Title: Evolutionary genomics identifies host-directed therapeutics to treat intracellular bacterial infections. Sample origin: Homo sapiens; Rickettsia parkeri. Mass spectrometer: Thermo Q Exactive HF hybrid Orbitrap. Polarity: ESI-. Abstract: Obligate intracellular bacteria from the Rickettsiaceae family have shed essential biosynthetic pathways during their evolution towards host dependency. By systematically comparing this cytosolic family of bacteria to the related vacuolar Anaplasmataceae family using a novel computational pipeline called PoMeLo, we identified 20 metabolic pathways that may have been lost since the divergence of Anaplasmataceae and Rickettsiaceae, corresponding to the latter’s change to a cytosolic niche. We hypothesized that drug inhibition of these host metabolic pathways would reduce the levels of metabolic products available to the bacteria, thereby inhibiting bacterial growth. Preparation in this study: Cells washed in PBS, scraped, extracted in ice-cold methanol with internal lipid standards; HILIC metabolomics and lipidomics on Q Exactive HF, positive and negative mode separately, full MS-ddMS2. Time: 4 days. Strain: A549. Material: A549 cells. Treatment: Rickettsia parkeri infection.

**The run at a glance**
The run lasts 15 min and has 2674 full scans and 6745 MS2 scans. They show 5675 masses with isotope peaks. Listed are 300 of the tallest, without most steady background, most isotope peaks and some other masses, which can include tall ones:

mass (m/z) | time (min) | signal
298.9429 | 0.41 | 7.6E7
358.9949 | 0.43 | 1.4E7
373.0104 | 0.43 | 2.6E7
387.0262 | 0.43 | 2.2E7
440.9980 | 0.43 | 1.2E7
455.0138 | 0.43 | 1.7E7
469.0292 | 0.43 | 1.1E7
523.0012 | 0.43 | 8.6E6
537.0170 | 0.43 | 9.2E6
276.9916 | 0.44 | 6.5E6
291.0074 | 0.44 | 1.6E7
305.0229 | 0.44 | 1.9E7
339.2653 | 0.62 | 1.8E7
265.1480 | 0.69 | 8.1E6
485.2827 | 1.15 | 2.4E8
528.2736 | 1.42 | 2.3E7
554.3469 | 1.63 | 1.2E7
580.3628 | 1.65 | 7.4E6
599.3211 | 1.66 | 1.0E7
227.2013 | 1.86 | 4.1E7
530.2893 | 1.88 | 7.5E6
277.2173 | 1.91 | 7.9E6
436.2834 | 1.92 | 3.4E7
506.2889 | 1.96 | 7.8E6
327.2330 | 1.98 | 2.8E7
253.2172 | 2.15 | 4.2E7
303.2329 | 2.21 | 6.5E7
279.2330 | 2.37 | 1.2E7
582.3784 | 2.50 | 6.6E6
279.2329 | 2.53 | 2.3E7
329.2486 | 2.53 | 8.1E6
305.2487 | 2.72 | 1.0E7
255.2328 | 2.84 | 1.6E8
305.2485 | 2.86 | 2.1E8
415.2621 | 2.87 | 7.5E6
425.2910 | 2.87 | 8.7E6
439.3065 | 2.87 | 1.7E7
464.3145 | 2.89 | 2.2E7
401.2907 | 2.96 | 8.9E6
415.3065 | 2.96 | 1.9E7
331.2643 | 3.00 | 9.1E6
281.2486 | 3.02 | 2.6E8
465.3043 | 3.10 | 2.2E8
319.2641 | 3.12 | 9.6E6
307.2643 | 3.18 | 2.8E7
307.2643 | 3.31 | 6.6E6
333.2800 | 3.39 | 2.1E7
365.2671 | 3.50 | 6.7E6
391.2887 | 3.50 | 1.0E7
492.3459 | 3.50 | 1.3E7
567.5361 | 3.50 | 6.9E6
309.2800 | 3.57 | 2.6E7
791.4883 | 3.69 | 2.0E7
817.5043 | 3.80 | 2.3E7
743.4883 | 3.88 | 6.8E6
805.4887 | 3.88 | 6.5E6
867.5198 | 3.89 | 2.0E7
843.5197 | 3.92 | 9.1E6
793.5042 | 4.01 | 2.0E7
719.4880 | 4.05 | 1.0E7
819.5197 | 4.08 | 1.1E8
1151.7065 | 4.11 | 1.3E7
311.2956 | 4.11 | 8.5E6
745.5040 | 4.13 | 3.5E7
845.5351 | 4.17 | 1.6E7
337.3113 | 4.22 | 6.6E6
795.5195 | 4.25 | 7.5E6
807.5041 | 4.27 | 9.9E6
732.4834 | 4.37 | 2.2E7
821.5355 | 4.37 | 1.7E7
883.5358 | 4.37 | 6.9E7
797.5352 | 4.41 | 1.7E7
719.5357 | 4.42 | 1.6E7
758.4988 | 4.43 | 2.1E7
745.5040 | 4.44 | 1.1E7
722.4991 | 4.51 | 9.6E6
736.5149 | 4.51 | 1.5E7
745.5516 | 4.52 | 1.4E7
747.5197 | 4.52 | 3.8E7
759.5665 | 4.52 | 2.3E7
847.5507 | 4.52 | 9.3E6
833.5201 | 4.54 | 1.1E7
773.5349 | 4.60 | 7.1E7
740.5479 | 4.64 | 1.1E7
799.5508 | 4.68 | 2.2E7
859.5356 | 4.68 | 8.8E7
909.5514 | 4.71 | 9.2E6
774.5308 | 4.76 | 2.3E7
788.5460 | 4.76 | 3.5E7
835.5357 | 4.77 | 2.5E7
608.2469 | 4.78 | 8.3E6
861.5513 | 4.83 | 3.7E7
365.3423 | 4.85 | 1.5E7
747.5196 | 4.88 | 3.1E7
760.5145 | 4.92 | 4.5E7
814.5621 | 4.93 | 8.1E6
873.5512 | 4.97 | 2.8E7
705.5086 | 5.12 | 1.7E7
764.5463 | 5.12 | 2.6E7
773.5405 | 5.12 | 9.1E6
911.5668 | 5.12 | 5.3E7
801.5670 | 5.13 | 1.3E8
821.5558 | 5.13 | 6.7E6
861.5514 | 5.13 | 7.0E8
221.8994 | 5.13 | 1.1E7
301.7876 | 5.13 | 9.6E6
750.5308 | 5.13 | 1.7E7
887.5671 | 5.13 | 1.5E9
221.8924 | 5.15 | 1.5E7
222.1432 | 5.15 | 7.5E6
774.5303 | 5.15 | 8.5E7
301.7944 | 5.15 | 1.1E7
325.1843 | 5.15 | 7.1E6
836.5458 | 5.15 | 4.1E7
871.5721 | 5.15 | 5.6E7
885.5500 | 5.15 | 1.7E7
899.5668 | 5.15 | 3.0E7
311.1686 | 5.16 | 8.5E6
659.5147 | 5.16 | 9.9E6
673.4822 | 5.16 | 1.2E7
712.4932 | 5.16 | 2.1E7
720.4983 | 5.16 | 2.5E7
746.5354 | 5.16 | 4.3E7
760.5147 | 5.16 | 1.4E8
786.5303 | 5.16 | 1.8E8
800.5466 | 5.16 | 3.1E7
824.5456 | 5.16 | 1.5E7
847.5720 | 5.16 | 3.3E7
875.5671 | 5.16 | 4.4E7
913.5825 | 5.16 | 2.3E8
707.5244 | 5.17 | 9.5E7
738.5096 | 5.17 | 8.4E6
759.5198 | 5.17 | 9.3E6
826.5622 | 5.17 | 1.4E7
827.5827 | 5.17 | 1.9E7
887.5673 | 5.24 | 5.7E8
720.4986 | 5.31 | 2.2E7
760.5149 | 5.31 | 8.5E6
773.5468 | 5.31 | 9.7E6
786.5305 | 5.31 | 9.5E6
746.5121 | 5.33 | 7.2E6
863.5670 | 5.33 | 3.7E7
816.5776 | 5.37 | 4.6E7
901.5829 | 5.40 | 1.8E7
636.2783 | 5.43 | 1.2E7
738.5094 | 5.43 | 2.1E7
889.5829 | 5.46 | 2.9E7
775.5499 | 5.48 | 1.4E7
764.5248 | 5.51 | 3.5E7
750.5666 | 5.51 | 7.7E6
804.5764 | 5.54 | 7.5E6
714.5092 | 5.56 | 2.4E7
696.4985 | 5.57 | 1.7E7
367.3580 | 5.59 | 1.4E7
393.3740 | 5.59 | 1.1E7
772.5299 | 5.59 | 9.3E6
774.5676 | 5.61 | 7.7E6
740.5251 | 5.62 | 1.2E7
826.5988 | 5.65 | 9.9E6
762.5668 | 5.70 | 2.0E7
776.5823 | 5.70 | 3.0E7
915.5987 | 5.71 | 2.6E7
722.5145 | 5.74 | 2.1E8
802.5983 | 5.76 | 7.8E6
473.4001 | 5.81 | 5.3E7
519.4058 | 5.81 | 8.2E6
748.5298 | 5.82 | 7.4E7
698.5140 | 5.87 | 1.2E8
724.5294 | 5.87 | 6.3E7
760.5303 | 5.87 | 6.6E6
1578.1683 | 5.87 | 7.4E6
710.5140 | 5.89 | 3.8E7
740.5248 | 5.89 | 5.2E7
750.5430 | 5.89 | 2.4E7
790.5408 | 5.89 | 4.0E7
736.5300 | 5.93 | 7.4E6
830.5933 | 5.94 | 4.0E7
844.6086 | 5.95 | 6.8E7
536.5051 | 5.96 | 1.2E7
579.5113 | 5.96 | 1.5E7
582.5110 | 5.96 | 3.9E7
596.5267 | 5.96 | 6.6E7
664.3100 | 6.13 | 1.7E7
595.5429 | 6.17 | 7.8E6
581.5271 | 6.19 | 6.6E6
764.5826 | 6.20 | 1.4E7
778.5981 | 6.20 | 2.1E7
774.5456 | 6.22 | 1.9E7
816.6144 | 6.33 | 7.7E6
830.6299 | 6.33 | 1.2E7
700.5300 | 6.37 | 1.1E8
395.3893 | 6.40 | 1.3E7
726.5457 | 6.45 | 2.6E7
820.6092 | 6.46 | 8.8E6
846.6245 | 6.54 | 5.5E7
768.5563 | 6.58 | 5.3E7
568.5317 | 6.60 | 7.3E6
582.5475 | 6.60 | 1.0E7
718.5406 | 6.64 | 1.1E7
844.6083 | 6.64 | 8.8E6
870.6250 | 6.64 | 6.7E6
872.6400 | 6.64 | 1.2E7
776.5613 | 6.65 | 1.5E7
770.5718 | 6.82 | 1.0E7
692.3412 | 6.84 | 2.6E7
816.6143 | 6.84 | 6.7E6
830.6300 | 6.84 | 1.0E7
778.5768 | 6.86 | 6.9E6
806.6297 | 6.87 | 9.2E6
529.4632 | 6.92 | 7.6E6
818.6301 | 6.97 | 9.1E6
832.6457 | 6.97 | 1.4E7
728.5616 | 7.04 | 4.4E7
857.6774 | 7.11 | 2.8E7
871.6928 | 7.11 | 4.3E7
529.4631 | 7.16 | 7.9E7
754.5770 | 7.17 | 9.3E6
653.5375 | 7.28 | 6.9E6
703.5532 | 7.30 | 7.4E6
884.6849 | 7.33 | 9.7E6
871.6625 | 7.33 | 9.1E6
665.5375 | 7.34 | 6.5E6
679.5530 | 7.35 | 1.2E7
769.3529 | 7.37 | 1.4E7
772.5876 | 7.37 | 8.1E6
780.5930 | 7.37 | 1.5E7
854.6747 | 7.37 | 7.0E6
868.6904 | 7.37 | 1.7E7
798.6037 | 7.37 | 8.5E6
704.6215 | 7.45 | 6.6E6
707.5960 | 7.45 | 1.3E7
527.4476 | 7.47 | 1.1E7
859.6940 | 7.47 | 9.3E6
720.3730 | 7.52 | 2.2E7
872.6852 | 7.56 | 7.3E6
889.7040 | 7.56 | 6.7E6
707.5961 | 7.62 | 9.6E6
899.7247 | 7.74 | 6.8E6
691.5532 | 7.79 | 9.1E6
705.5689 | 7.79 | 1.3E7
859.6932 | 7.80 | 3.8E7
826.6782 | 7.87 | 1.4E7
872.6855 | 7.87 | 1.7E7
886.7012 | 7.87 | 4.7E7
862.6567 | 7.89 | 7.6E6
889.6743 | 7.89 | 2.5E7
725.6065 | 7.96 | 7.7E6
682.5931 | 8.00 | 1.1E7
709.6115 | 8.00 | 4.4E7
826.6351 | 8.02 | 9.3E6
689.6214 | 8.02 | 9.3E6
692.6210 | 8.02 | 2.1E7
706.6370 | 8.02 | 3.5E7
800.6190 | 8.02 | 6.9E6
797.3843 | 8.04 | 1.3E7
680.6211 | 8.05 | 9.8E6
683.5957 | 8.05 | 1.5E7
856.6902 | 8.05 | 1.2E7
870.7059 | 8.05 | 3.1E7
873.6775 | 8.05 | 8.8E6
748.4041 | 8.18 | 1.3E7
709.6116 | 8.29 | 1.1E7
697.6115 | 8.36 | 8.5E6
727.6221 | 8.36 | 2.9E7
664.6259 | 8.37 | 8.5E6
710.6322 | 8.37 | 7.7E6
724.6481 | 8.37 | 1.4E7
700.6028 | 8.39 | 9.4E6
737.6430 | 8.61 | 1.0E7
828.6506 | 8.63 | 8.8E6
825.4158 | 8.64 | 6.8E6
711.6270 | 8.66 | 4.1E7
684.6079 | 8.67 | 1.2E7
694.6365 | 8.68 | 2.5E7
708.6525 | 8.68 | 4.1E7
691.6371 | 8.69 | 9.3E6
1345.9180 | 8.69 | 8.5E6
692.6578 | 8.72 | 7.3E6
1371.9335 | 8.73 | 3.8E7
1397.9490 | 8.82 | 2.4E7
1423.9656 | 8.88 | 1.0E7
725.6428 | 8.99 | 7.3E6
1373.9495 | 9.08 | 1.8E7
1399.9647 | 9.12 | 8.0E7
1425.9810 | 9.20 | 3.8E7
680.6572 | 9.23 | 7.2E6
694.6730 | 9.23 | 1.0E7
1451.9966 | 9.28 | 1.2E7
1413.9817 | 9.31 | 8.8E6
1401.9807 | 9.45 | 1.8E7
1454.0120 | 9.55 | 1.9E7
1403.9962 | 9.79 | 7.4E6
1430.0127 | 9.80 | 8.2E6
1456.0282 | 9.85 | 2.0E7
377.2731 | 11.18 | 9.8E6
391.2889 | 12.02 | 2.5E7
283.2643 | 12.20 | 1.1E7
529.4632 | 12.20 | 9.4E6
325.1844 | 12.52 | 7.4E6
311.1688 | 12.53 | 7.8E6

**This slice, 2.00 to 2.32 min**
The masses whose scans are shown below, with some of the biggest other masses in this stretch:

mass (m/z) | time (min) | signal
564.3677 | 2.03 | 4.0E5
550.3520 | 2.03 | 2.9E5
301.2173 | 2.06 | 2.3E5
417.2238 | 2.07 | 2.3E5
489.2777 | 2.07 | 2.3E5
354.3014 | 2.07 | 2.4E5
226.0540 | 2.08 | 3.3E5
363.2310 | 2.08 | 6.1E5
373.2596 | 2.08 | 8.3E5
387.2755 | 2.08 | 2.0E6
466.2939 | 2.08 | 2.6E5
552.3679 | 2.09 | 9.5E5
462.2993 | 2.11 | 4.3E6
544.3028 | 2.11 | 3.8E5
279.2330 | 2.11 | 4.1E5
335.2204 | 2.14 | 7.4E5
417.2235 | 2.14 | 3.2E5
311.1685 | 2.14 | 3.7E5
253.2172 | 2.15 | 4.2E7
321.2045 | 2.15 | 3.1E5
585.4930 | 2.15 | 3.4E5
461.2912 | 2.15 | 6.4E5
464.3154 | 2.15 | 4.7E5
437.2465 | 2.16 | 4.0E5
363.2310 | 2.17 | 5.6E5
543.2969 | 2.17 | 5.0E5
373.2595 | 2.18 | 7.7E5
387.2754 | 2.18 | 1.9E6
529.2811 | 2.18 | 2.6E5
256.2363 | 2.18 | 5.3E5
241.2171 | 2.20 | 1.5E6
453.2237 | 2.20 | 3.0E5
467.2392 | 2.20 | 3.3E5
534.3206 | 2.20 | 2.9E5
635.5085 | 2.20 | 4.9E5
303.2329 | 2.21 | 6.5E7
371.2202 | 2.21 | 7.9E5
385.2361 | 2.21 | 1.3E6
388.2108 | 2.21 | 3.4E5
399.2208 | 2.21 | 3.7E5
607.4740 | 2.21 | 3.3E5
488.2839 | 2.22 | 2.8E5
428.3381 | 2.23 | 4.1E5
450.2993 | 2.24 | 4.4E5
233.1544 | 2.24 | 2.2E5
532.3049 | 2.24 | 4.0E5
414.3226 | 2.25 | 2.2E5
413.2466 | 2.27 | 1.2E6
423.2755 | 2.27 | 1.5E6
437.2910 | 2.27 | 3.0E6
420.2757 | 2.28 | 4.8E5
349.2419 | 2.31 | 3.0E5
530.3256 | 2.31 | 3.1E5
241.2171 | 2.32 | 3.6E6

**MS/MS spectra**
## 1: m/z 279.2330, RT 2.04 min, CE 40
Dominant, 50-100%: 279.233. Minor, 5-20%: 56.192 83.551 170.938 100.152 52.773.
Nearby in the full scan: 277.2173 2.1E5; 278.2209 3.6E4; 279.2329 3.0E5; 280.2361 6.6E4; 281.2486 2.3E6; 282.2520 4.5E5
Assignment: Ion formula probably C18H31O2-. A better scan would help confirm this.

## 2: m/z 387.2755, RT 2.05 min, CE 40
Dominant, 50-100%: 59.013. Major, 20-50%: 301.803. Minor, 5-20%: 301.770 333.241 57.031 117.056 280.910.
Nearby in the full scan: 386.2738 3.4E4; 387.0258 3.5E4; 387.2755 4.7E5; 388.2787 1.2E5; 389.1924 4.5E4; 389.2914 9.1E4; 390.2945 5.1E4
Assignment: Ion formula probably C21H39O6-. A better scan would help confirm this.

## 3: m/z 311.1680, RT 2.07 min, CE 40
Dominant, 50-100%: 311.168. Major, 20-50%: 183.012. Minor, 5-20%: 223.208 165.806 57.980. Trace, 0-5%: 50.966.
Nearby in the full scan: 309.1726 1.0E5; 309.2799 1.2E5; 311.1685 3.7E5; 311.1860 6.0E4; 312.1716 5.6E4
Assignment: Likely formula C17H28O3S ([M-H]-, ion C17H27O3S-). Estimated probability 0.83. Class: Benzene and substituted derivatives. A better scan would help confirm this.
Peak assignments:
m/z 183.012 C8H7O3S-
m/z 311.168 precursor
Candidates for C17H28O3S [M-H]-, with the chance of each:
4-undecan-3-ylbenzenesulfonic acid, CCCCCCCCC(CC)c1ccc(S(=O)(=O)O)cc1: 10%
4-undecan-6-ylbenzenesulfonic acid, CCCCCC(CCCCC)c1ccc(S(=O)(=O)O)cc1: 9%
C11-LAS, CCCCCCC(CCCC)c1ccc(S(=O)(=O)O)cc1: 6%
4-undecan-2-ylbenzenesulfonic acid, CCCCCCCCCC(C)c1ccc(S(=O)(=O)O)cc1: 5%
other: 70%

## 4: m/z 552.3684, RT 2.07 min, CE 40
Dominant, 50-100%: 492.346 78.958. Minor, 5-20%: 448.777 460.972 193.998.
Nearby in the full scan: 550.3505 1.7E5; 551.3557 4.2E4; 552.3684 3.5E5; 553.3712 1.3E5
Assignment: The ion is C27H55NO8P-. Estimated probability 0.94.
Peak assignments:
m/z 492.346 C25H51NO6P-

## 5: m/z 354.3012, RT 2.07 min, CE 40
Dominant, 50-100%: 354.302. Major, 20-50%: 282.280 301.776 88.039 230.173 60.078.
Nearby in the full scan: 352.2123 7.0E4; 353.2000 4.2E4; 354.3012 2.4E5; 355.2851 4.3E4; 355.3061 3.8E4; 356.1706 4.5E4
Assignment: Ion formula probably C21H40NO3-. A better scan would help confirm this.

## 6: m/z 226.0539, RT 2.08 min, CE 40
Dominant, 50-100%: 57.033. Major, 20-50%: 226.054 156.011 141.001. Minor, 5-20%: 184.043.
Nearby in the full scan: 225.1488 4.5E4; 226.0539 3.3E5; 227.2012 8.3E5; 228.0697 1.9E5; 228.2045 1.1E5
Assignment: The ion is C10H12NO3S-.

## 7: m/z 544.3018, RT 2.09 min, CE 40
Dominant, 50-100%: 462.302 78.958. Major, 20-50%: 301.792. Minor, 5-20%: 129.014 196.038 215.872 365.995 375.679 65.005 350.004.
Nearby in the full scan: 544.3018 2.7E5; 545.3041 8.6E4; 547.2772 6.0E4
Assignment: Ion formula probably C31H43O8-. What was isolated is the M+1 isotope of that ion.

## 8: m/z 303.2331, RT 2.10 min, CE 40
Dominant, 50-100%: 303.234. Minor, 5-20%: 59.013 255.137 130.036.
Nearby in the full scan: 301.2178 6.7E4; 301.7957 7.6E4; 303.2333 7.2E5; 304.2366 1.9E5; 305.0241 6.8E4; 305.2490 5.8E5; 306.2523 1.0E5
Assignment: Ion formula probably C20H31O2-. A better scan would help confirm this.

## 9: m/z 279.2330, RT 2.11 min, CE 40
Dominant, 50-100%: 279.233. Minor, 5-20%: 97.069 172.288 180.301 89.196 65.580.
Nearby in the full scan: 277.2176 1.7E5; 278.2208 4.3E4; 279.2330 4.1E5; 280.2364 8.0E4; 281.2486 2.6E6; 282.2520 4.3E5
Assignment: Ion formula probably C18H31O2-. A better scan would help confirm this.

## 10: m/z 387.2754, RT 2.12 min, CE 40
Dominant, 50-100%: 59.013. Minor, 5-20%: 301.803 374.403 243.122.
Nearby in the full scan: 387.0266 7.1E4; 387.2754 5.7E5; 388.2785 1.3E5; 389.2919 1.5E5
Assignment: Ion formula probably C21H39O6-. A better scan would help confirm this.

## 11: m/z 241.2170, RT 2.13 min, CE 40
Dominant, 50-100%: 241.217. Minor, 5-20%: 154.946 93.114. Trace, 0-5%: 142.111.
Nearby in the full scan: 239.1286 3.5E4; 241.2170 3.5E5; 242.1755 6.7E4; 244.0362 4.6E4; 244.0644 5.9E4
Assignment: Ion formula probably C15H29O2-. A better scan would help confirm this.

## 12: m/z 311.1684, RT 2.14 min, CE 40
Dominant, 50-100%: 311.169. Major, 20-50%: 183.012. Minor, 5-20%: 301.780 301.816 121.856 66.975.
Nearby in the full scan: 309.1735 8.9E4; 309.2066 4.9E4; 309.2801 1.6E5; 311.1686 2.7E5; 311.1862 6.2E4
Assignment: Likely formula C17H28O3S ([M-H]-, ion C17H27O3S-). Estimated probability 0.93. Class: Benzene and substituted derivatives. A better scan would help confirm this.
Peak assignments:
m/z 183.012 C8H7O3S-
m/z 311.169 precursor
Candidates for C17H28O3S [M-H]-, with the chance of each:
4-undecan-3-ylbenzenesulfonic acid, CCCCCCCCC(CC)c1ccc(S(=O)(=O)O)cc1: 12%
4-undecan-6-ylbenzenesulfonic acid, CCCCCC(CCCCC)c1ccc(S(=O)(=O)O)cc1: 10%
C11-LAS, CCCCCCC(CCCC)c1ccc(S(=O)(=O)O)cc1: 6%
4-undecan-2-ylbenzenesulfonic acid, CCCCCCCCCC(C)c1ccc(S(=O)(=O)O)cc1: 6%
other: 66%

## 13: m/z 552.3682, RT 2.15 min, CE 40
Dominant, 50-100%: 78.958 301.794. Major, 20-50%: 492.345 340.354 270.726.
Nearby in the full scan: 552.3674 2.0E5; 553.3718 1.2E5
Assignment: The ion is C27H55NO8P-.

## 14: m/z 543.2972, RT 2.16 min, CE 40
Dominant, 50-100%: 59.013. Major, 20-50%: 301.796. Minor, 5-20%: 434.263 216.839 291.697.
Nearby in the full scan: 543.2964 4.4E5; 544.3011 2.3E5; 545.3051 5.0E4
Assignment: Ion formula probably C31H43O8-.

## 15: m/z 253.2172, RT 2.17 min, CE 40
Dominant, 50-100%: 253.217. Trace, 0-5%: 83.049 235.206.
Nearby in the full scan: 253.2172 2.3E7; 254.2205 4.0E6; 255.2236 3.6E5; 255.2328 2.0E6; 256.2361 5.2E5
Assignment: Ion formula probably C16H29O2-. A better scan would help confirm this.

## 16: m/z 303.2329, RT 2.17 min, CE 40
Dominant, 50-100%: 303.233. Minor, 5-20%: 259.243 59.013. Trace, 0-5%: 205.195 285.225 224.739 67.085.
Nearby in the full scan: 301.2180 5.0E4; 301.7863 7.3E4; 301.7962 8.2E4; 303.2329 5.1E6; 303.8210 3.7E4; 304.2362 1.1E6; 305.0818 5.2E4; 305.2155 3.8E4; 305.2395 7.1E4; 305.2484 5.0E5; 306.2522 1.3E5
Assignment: Ion formula probably C20H31O2-. A better scan would help confirm this. Estimated probability 0.88.
Peak assignments:
m/z 205.195 C15H25-
m/z 259.243 C19H31-
m/z 303.233 precursor

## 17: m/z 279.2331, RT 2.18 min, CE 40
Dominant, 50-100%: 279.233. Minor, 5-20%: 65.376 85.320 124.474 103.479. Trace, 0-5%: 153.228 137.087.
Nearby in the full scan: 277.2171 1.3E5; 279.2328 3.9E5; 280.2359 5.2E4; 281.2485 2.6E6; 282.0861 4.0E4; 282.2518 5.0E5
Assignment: Ion formula probably C18H31O2-. A better scan would help confirm this.

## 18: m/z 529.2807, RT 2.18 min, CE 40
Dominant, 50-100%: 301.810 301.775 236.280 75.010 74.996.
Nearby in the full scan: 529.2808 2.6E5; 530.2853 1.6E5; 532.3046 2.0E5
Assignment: Ion formula probably C30H41O8-. A better scan would help confirm this. Much of the strong signal is not assigned to this ion.

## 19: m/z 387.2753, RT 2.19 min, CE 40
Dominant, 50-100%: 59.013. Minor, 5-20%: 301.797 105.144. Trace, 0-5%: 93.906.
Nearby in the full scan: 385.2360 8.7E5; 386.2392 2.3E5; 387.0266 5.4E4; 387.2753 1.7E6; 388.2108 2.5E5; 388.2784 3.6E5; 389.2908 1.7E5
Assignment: Ion formula probably C21H39O6-. A better scan would help confirm this.

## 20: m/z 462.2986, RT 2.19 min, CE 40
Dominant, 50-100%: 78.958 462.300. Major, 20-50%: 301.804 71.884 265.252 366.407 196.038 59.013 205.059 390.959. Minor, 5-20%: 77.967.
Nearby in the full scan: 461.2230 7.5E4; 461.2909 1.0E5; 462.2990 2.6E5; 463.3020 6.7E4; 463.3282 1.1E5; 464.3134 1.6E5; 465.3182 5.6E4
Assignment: Ion formula probably C23H45NO6P-. A better scan would help confirm this.

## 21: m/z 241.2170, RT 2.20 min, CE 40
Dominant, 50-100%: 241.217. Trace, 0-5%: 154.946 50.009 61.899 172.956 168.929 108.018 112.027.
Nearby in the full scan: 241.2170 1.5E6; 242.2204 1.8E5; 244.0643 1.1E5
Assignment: Ion formula probably C15H29O2-. A better scan would help confirm this.

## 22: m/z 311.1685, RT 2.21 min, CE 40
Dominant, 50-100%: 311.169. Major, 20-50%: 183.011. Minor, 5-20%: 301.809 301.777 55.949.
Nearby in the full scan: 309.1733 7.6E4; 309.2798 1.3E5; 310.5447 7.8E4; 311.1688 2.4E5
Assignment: Likely formula C17H28O3S ([M-H]-, ion C17H27O3S-). Estimated probability 0.92. Class: Benzene and substituted derivatives. A better scan would help confirm this.
Peak assignments:
m/z 183.011 C8H7O3S-
m/z 311.169 precursor
Candidates for C17H28O3S [M-H]-, with the chance of each:
4-undecan-3-ylbenzenesulfonic acid, CCCCCCCCC(CC)c1ccc(S(=O)(=O)O)cc1: 12%
4-undecan-6-ylbenzenesulfonic acid, CCCCCC(CCCCC)c1ccc(S(=O)(=O)O)cc1: 10%
C11-LAS, CCCCCCC(CCCC)c1ccc(S(=O)(=O)O)cc1: 6%
4-undecan-2-ylbenzenesulfonic acid, CCCCCCCCCC(C)c1ccc(S(=O)(=O)O)cc1: 6%
other: 66%

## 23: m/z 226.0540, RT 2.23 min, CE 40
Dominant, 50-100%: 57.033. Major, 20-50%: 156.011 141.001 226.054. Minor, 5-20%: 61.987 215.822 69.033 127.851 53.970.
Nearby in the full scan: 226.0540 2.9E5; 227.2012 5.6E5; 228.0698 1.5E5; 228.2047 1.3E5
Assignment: Ion formula probably C10H12NO3S-.

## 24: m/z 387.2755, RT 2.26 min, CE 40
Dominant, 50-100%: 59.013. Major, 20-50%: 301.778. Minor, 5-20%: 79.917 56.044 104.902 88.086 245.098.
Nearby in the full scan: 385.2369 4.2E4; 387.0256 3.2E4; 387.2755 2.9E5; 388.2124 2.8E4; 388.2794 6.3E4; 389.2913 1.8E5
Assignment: Ion formula probably C21H39O6-. A better scan would help confirm this. Much of the strong signal is not assigned to this ion.

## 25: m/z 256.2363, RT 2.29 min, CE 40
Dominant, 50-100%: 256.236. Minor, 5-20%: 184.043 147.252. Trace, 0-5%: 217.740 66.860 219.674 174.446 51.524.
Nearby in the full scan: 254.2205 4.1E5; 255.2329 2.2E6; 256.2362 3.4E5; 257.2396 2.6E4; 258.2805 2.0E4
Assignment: Ion formula probably C16H31O2-. What was isolated is the M+1 isotope of that ion.

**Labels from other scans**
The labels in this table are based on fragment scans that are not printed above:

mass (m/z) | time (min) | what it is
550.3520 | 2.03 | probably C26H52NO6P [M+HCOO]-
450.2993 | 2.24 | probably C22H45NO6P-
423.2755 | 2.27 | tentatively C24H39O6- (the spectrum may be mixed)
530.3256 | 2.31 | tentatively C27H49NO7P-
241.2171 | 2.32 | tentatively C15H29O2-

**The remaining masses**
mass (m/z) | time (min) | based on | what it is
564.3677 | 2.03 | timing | probably [M+CH3COO]- of the molecule that gives 550.3520 (C26H52NO6P)
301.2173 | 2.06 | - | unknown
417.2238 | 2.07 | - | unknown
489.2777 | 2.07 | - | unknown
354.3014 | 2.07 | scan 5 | tentatively C21H40NO3-
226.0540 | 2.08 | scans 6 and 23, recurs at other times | probably C10H12NO3S- (perhaps background, or a peak's tail)
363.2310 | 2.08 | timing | probably [M+Cl]- of the molecule that gives 387.2755 (tentatively C19H36O4)
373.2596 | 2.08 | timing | probably [M+HCOO]- of the molecule that gives 387.2755 (tentatively C19H36O4)
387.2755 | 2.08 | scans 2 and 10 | tentatively C21H39O6-, which with 373.2596 and 363.2310 fits [M+CH3COO]- of C19H36O4
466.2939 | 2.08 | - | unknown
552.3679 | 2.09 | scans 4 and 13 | C27H55NO8P-
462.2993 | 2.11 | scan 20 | tentatively C23H45NO6P-
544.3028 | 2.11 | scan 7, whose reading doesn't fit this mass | unknown
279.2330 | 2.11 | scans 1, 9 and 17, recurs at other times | tentatively C18H31O2- (perhaps background, or a peak's tail)
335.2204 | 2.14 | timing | probably [M-H+CH3COONa]- of the molecule that gives 253.2172 (tentatively C16H30O2)
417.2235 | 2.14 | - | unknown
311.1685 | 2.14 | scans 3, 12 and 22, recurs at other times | probably C17H28O3S [M-H]- (perhaps background, or a peak's tail)
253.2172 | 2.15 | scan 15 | tentatively C16H29O2-, which with 321.2045 and 335.2204 fits [M-H]- of C16H30O2
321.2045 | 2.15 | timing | probably [M-H+HCOONa]- of the molecule that gives 253.2172 (tentatively C16H30O2)
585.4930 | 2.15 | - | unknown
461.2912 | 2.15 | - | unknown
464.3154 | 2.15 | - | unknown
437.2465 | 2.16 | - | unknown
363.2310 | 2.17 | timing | probably [M+Cl]- of the molecule that gives 387.2754 (tentatively C19H36O4)
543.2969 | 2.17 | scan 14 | tentatively C31H43O8-
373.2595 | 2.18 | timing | probably [M+HCOO]- of the molecule that gives 387.2754 (tentatively C19H36O4)
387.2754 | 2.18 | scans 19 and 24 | tentatively C21H39O6-, which with 373.2595 and 363.2310 fits [M+CH3COO]- of C19H36O4
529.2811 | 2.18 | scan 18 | tentatively C30H41O8- (the spectrum may be mixed)
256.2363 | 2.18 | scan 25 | perhaps an isotope peak of C16H31O2-
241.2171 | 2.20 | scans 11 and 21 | tentatively C15H29O2-
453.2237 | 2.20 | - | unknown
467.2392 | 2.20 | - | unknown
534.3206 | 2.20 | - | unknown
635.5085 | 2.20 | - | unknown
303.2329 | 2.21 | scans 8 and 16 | tentatively C20H31O2-, which with 371.2202, 385.2361 and 607.4740 fits [M-H]- of C20H32O2
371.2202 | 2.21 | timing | probably [M-H+HCOONa]- of the molecule that gives 303.2329 (tentatively C20H32O2)
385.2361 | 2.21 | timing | probably [M-H+CH3COONa]- of the molecule that gives 303.2329 (tentatively C20H32O2)
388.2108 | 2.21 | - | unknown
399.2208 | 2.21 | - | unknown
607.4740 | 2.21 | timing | probably [2M-H]- of the molecule that gives 303.2329 (tentatively C20H32O2)
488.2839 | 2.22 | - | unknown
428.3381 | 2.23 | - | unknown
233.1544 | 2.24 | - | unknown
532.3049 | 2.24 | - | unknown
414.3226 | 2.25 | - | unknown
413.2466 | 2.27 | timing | probably [M+Cl]- of the molecule that gives 423.2755 (tentatively C23H38O4)
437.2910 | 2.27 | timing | probably [M+CH3COO]- of the molecule that gives 423.2755 (tentatively C23H38O4)
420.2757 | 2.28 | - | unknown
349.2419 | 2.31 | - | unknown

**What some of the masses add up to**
- At 2.03 min, 2 masses probably come from one molecule, C26H52NO6P: 550.3520 [M+HCOO]- and 564.3677 [M+CH3COO]-.
- At 2.08 min, 3 masses probably come from one molecule, C19H36O4: 387.2755 [M+CH3COO]-, 373.2596 [M+HCOO]- and 363.2310 [M+Cl]-.
- At 2.15 min, 3 masses probably come from one molecule, C16H30O2: 253.2172 [M-H]-, 321.2045 [M-H+HCOONa]- and 335.2204 [M-H+CH3COONa]-.
- At 2.18 min, 3 masses probably come from one molecule, C19H36O4: 387.2754 [M+CH3COO]-, 373.2595 [M+HCOO]- and 363.2310 [M+Cl]-.
- At 2.21 min, 4 masses probably come from one molecule, C20H32O2: 303.2329 [M-H]-, 371.2202 [M-H+HCOONa]-, 385.2361 [M-H+CH3COONa]- and 607.4740 [2M-H]-.
- At 2.27 min, 3 masses probably come from one molecule, C23H38O4: 423.2755 [M+HCOO]-, 437.2910 [M+CH3COO]- and 413.2466 [M+Cl]-.